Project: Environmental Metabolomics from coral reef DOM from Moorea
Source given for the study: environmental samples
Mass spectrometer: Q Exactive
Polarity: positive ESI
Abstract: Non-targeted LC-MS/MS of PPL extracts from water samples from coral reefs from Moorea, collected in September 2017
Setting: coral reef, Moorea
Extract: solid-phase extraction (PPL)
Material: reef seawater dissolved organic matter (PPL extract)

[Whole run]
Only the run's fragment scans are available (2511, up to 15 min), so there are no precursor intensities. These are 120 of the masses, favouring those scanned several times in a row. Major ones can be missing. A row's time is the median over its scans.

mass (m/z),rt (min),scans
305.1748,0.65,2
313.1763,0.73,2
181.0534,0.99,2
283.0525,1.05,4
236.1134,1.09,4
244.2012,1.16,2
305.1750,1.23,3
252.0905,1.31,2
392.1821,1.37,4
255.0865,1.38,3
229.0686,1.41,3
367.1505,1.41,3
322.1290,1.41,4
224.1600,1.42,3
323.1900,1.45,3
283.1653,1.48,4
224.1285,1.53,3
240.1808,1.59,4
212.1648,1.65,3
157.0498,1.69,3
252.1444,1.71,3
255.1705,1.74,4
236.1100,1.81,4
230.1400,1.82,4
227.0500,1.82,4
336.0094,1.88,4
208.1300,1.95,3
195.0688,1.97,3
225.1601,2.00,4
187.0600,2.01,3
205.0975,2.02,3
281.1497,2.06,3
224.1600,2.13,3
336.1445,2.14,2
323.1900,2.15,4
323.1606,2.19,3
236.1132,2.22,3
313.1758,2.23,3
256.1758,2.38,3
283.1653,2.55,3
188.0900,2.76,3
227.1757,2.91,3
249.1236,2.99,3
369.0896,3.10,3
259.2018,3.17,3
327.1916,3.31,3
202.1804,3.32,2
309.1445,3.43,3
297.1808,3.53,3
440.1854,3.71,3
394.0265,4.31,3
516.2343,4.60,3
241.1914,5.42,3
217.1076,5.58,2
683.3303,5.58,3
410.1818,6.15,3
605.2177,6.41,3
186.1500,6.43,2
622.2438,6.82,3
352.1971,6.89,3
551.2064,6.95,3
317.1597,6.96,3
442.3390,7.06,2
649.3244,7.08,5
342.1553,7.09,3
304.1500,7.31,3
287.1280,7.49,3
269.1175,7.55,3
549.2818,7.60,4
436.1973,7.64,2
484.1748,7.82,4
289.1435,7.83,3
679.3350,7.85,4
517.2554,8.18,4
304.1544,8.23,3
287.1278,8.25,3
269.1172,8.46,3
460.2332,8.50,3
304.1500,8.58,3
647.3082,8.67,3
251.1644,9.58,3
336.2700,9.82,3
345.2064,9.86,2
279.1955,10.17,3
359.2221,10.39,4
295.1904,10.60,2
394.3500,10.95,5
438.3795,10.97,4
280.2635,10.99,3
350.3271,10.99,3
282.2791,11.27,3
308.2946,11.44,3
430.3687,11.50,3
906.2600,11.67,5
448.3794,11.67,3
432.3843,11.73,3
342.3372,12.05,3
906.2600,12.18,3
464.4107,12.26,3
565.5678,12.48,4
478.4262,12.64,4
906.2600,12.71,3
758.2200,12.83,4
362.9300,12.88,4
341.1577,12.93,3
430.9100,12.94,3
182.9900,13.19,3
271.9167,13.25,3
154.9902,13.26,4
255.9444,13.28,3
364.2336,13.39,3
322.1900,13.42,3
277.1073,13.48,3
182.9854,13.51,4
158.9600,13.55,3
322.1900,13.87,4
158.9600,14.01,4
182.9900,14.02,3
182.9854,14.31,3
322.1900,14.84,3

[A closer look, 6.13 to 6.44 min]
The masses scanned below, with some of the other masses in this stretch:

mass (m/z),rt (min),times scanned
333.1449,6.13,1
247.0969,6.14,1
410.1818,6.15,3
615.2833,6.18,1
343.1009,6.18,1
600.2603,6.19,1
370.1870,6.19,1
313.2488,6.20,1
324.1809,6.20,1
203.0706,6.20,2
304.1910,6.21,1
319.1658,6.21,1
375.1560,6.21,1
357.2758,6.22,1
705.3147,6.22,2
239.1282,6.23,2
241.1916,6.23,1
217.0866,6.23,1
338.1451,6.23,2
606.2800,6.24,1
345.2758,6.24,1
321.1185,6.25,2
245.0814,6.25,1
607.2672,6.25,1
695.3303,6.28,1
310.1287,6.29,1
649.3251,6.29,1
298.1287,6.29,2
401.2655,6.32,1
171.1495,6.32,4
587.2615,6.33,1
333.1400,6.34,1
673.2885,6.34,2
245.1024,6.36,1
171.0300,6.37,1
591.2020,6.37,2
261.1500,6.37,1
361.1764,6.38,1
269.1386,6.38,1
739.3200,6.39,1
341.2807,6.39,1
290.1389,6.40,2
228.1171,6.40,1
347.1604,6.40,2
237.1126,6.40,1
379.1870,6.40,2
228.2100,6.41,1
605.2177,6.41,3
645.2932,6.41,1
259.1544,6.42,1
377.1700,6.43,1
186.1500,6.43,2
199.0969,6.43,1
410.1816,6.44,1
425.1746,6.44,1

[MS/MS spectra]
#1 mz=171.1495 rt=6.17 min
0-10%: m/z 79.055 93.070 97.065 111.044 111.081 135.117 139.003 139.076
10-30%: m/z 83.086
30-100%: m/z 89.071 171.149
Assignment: Ion C9H19N2O+, likely [M+H]+ of C9H18N2O; structure open. Estimated probability 0.88.
Peaks: 171.149 = C9H19N2O+ precursor; 93.070 = C7H9+; 89.071 = C3H9N2O+; 83.086 = C6H11+
Possible structures for C9H18N2O [M+H]+ (probability): 3-Cyclohexyl-1,1-dimethylurea, CN(C)C(=O)NC1CCCCC1: 0.14; 1-Cyclohexyl-3-ethylurea, CCNC(=O)NC1CCCCC1: 0.05; not listed: 0.81

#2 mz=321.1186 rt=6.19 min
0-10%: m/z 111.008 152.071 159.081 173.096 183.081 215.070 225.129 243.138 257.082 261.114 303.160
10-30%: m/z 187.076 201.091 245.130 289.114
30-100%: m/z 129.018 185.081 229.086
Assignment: Ion C13H21O9+, likely [M+H]+ of C13H20O9; structure open. Estimated probability 0.90. Class: Carboxylic acids and derivatives. A better scan would help confirm this.
Peaks: 187.076 = C12H11O2+; 185.081 = C9H13O4+; 173.096 = C12H13O+; 159.081 = C11H11O+; 129.018 = C5H5O4+; 111.008 = C5H3O3+

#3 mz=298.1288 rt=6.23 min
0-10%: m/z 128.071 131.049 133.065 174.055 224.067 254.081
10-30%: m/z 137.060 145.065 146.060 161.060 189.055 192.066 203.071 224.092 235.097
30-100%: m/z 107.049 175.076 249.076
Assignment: Ion formula C14H20NO6+; adduct and structure open. Estimated probability 1.00.
Peaks: 249.076 = C13H13O5+; 235.097 = C13H15O4+; 224.092 = C11H14NO4+; 203.071 = C12H11O3+; 192.066 = C10H10NO3+; 189.055 = C11H9O3+; 175.076 = C11H11O2+; 161.060 = C10H9O2+; 145.065 = C10H9O+; 137.060 = C8H9O2+; 133.065 = C9H9O+; 131.049 = C9H7O+; 107.049 = C7H7O+

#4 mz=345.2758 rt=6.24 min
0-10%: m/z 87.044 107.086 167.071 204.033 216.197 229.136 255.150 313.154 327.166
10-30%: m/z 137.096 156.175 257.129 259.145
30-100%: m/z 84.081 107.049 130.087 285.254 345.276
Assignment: Ranked ion formulas (unconfirmed): C18H37N2O4+ 0.15. Precursor loses C2H4O2 to 285.254. Low-mass fragments fit 156.175 C10H22N+, 137.096 C9H13O+, 130.087 C6H12NO2+, 107.086 C8H11+, 107.049 C7H7O+, 87.044 C4H7O2+, 84.081 C5H10N+.

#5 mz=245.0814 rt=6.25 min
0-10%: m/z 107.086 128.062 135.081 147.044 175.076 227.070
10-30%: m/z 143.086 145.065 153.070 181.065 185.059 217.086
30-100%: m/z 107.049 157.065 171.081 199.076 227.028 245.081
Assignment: Ion formula C14H13O4+; adduct and structure open. Estimated probability 1.00.
Peaks: 245.081 = C14H13O4+ precursor; 227.070 = C14H11O3+; 217.086 = C13H13O3+; 199.076 = C13H11O2+; 185.059 = C12H9O2+; 181.065 = C13H9O+; 175.076 = C11H11O2+; 171.081 = C12H11O+; 157.065 = C11H9O+; 153.070 = C12H9+; 147.044 = C9H7O2+; 145.065 = C10H9O+; 143.086 = C11H11+; 107.049 = C7H7O+

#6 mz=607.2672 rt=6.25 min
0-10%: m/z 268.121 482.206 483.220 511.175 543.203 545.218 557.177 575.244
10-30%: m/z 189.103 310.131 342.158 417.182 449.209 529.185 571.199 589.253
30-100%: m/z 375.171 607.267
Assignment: Ranked ion formulas (unconfirmed): C33H39N2O9+ 0.18.

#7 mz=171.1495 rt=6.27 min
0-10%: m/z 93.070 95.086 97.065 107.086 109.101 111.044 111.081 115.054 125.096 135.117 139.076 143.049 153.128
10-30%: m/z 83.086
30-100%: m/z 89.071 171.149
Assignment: Ion C9H19N2O+, likely [M+H]+ of C9H18N2O; structure open. Estimated probability 0.88.
Peaks: 171.149 = C9H19N2O+ precursor; 109.101 = C8H13+; 89.071 = C3H9N2O+; 83.086 = C6H11+
Possible structures for C9H18N2O [M+H]+ (probability): 3-Cyclohexyl-1,1-dimethylurea, CN(C)C(=O)NC1CCCCC1: 0.14; 1-Cyclohexyl-3-ethylurea, CCNC(=O)NC1CCCCC1: 0.05; not listed: 0.81

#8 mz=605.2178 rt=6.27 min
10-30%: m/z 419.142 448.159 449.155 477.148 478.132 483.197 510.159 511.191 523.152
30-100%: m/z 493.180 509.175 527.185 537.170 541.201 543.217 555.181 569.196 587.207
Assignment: Precursor loses H2O to 587.207, 2 H2O to 569.196, CH2O2 + H2O to 541.201.

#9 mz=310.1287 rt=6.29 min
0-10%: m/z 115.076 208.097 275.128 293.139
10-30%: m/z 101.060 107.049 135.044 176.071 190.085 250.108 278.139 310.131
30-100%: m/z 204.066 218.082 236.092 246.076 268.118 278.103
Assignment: Ion formula C15H20NO6+; adduct and structure open. Estimated probability 1.00.
Peaks: 310.131 = C15H20NO6+ precursor; 278.103 = C14H16NO5+; 268.118 = C13H18NO5+; 250.108 = C13H16NO4+; 246.076 = C13H12NO4+; 236.092 = C12H14NO4+; 218.082 = C12H12NO3+; 208.097 = C11H14NO3+; 204.066 = C11H10NO3+; 176.071 = C10H10NO2+; 135.044 = C8H7O2+; 115.076 = C6H11O2+; 107.049 = C7H7O+; 101.060 = C5H9O2+

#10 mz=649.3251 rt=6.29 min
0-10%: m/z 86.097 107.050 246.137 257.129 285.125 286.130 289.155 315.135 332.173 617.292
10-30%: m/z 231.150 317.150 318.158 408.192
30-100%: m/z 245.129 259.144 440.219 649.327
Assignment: Low-mass fragments fit 107.050 C7H7O+, 86.097 C5H12N+.

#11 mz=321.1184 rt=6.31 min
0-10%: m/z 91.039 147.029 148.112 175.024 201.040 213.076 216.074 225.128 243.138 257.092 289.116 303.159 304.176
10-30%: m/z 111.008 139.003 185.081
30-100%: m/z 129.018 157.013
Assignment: Ion C13H21O9+, likely [M+H]+ of C13H20O9; structure open. Estimated probability 0.97. Class: Carboxylic acids and derivatives.
Peaks: 201.040 = C8H9O6+; 185.081 = C9H13O4+; 157.013 = C6H5O5+; 147.029 = C5H7O5+; 129.018 = C5H5O4+; 111.008 = C5H3O3+; 91.039 = C3H7O3+

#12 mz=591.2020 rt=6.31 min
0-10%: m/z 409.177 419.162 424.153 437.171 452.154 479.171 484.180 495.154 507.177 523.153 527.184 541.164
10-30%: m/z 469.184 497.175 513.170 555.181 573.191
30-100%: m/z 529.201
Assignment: Ranked ion formulas (unconfirmed): C28H35N2O10S+ 0.26. Precursor loses H2O to 573.191, 2 H2O to 555.181.

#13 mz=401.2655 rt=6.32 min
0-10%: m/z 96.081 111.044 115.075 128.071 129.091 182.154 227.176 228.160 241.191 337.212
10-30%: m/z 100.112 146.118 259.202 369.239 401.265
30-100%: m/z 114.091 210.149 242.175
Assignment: [M+H]+ of C20H36N2O6; a weak lead is COC(=O)CCCCCNC(=O)CCCCC(=O)NCCCCCC(=O)OC or something close to it. Estimated probability 0.52. Class: Fatty Acyls.
Peaks: 401.265 = C20H37N2O6+ precursor; 369.239 = C19H33N2O5+; 337.212 = C18H29N2O4+; 259.202 = C13H27N2O3+; 242.175 = C13H24NO3+; 241.191 = C13H25N2O2+; 228.160 = C12H22NO3+; 210.149 = C12H20NO2+; 182.154 = C11H20NO+; 146.118 = C7H16NO2+; 129.091 = C7H13O2+; 114.091 = C6H12NO+; 111.044 = C6H7O2+; 100.112 = C6H14N+

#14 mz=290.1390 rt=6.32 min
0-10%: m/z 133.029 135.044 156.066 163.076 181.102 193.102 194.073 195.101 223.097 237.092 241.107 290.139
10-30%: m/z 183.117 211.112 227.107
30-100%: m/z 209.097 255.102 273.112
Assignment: Ion C16H20NO4+, likely [M+NH4]+ of C16H16O4; structure open. Estimated probability 0.89.
Peaks: 290.139 = C16H20NO4+ precursor; 273.112 = C16H17O4+; 255.102 = C16H15O3+; 227.107 = C15H15O2+; 223.097 = C12H15O4+; 211.112 = C15H15O+; 209.097 = C15H13O+; 183.117 = C14H15+; 135.044 = C8H7O2+; 133.029 = C8H5O2+

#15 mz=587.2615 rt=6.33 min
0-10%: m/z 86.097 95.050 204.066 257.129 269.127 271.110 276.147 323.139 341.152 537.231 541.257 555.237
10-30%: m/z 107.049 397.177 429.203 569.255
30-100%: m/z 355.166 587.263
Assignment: Precursor loses CH4O to 555.237. Low-mass fragments fit 107.049 C7H7O+, 95.050 C6H7O+, 86.097 C5H12N+.

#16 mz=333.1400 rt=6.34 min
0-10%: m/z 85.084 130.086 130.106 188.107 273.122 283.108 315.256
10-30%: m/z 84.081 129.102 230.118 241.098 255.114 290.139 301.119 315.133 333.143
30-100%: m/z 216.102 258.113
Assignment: Ranked ion formulas (unconfirmed): C14H26N2O3PS+ 0.10. Low-mass fragments fit 130.086 C6H12NO2+, 129.102 C6H13N2O+, 84.081 C5H10N+.

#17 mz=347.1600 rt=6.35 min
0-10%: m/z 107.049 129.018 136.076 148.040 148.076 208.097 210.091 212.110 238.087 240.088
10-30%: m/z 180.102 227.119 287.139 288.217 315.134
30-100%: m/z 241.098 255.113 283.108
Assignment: Ion C18H23N2O5+, likely [M+H]+ of C18H22N2O5; structure open. Estimated probability 0.94.
Peaks: 315.134 = C17H19N2O4+; 287.139 = C16H19N2O3+; 283.108 = C16H15N2O3+; 255.113 = C15H15N2O2+; 241.098 = C14H13N2O2+; 238.087 = C15H12NO2+; 227.119 = C14H15N2O+; 210.091 = C14H12NO+; 208.097 = C11H14NO3+; 180.102 = C10H14NO2+; 148.076 = C9H10NO+; 129.018 = C5H5O4+

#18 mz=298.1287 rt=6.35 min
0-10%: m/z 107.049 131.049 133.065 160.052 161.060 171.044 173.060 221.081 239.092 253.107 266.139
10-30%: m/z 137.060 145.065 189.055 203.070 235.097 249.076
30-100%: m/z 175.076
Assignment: Ion formula C14H20NO6+; adduct and structure open. Estimated probability 1.00.
Peaks: 253.107 = C13H17O5+; 249.076 = C13H13O5+; 239.092 = C12H15O5+; 235.097 = C13H15O4+; 203.070 = C12H11O3+; 189.055 = C11H9O3+; 175.076 = C11H11O2+; 161.060 = C10H9O2+; 145.065 = C10H9O+; 137.060 = C8H9O2+; 133.065 = C9H9O+; 131.049 = C9H7O+; 107.049 = C7H7O+

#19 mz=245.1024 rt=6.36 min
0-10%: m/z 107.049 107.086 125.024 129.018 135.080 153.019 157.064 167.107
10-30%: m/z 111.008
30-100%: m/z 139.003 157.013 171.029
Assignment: Ion C11H17O6+, likely [M+H]+ of C11H16O6; structure open. Estimated probability 0.84.
Peaks: 171.029 = C7H7O5+; 157.013 = C6H5O5+; 111.008 = C5H3O3+

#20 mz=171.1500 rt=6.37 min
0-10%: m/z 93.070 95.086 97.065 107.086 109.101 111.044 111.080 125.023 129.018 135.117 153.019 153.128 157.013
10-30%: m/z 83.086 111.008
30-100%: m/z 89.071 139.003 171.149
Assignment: Ion C9H19N2O+, likely [M+H]+ of C9H18N2O; structure open. Estimated probability 0.92.
Peaks: 171.149 = C9H19N2O+ precursor; 95.086 = C7H11+; 89.071 = C3H9N2O+; 83.086 = C6H11+
Possible structures for C9H18N2O [M+H]+ (probability): 2-amino-N-cyclohexylpropanamide, CC(N)C(=O)NC1CCCCC1: 0.06; 1-Cyclohexyl-3-ethylurea, CCNC(=O)NC1CCCCC1: 0.05; not listed: 0.89

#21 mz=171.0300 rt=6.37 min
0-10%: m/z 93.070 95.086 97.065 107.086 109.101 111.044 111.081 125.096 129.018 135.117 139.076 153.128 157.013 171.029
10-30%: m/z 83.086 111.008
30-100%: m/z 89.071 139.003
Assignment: Precursor loses CH4O to 139.003, C2H4O2 to 111.008. Low-mass fragments fit 157.013 C6H5O5+, 111.008 C5H3O3+.

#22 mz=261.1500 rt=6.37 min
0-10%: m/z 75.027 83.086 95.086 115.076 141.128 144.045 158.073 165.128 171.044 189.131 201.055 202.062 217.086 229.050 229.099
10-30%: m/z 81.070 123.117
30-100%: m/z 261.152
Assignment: Low-mass fragments fit 165.128 C11H17O+, 141.128 C9H17O+, 123.117 C9H15+, 115.076 C6H11O2+, 95.086 C7H11+, 83.086 C6H11+, 81.070 C6H9+.

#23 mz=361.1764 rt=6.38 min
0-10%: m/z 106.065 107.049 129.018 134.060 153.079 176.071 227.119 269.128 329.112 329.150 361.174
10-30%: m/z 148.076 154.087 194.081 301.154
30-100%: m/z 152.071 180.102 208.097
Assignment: Tentative composition C19H25N2O5+. Estimated probability 0.57.
Peaks: 361.174 = C19H25N2O5+ precursor; 329.150 = C18H21N2O4+; 301.154 = C17H21N2O3+; 269.128 = C16H17N2O2+; 227.119 = C14H15N2O+; 208.097 = C11H14NO3+; 194.081 = C10H12NO3+; 180.102 = C10H14NO2+; 176.071 = C10H10NO2+; 154.087 = C8H12NO2+; 152.071 = C8H10NO2+; 148.076 = C9H10NO+; 134.060 = C8H8NO+; 106.065 = C7H8N+

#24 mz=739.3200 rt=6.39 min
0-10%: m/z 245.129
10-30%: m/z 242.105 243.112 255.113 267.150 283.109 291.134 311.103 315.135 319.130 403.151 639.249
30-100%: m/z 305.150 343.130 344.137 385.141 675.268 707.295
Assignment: Precursor loses CH4O to 707.295.

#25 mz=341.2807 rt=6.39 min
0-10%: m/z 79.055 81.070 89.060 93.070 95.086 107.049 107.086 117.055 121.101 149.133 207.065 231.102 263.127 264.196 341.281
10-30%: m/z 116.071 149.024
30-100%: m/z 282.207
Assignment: Tentative composition C19H37N2O3+. Estimated probability 0.56.
Peaks: 341.281 = C19H37N2O3+ precursor; 282.207 = C16H28NO3+; 117.055 = C5H9O3+; 116.071 = C5H10NO2+; 107.086 = C8H11+; 93.070 = C7H9+; 81.070 = C6H9+

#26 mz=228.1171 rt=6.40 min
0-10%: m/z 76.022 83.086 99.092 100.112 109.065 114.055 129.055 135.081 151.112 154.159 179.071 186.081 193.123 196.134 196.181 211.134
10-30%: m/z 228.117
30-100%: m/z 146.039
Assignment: Ranked ion formulas (unconfirmed): C10H18N3OS+ 0.09. Low-mass fragments fit 135.081 C9H11O+, 100.112 C6H14N+, 83.086 C6H11+.

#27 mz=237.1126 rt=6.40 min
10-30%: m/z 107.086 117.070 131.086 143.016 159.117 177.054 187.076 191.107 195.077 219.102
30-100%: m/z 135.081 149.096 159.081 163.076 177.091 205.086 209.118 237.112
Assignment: Ion formula C13H17O4+; adduct and structure open. Estimated probability 0.99.
Peaks: 237.112 = C13H17O4+ precursor; 219.102 = C13H15O3+; 209.118 = C12H17O3+; 205.086 = C12H13O3+; 191.107 = C12H15O2+; 187.076 = C12H11O2+; 177.091 = C11H13O2+; 177.054 = C10H9O3+; 163.076 = C10H11O2+; 159.117 = C12H15+; 159.081 = C11H11O+; 149.096 = C10H13O+; 135.081 = C9H11O+; 131.086 = C10H11+; 117.070 = C9H9+; 107.086 = C8H11+

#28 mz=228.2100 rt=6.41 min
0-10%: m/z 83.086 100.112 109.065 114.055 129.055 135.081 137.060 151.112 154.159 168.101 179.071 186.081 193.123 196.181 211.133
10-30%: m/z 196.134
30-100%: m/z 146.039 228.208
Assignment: Not annotated.

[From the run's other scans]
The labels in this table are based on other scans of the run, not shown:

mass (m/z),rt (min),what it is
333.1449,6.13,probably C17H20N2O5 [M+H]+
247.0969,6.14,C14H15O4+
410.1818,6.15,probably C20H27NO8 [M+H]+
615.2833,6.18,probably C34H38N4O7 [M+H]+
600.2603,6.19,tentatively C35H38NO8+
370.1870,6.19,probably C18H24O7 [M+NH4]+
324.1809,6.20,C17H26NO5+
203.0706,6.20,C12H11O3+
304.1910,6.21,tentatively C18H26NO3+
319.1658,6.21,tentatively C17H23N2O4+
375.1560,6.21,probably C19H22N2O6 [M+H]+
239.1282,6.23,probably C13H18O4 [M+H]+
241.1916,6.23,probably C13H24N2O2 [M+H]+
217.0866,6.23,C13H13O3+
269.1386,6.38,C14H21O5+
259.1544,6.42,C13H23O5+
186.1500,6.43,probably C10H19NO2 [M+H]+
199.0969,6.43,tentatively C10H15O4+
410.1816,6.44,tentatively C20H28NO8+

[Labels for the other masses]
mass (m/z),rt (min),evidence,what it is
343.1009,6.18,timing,probably [M+Na]+ of the molecule that gives 321.1185 (C13H20O9)
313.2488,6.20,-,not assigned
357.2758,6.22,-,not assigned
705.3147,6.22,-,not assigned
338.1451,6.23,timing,probably [M+NH4]+ of the molecule that gives 321.1185 (C13H20O9)
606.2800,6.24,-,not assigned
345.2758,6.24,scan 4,not assigned
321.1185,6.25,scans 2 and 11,probably C13H20O9 [M+H]+
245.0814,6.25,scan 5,C14H13O4+
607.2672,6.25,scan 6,not assigned
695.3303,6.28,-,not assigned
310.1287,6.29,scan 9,C15H20NO6+
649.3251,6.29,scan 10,not assigned
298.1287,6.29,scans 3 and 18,C14H20NO6+
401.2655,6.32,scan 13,"tentatively COC(=O)CCCCCNC(=O)CCCCC(=O)NCCCCCC(=O)OC or an isomer, C20H36N2O6 [M+H]+, usually a lab contaminant"
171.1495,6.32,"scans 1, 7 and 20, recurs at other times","probably C9H18N2O [M+H]+ (perhaps background, or a peak's tail)"
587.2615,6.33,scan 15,not assigned
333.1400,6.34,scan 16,not assigned
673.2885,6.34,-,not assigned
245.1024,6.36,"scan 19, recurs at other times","probably C11H16O6 [M+H]+ (perhaps background, or a peak's tail)"
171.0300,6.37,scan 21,not assigned
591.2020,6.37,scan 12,not assigned
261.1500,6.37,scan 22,not assigned
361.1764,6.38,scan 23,tentatively C19H25N2O5+
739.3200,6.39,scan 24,not assigned
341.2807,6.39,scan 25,tentatively C19H37N2O3+
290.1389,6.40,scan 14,probably C16H16O4 [M+NH4]+
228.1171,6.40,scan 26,not assigned
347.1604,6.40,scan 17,probably C18H22N2O5 [M+H]+
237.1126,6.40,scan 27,C13H17O4+
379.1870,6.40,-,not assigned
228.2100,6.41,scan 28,not assigned
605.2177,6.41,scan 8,not assigned
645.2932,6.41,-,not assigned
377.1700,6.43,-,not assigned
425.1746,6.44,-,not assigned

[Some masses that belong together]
- At 6.25 min, 3 masses probably come from one molecule, C13H20O9: 321.1185 [M+H]+, 343.1009 [M+Na]+ and 338.1451 [M+NH4]+.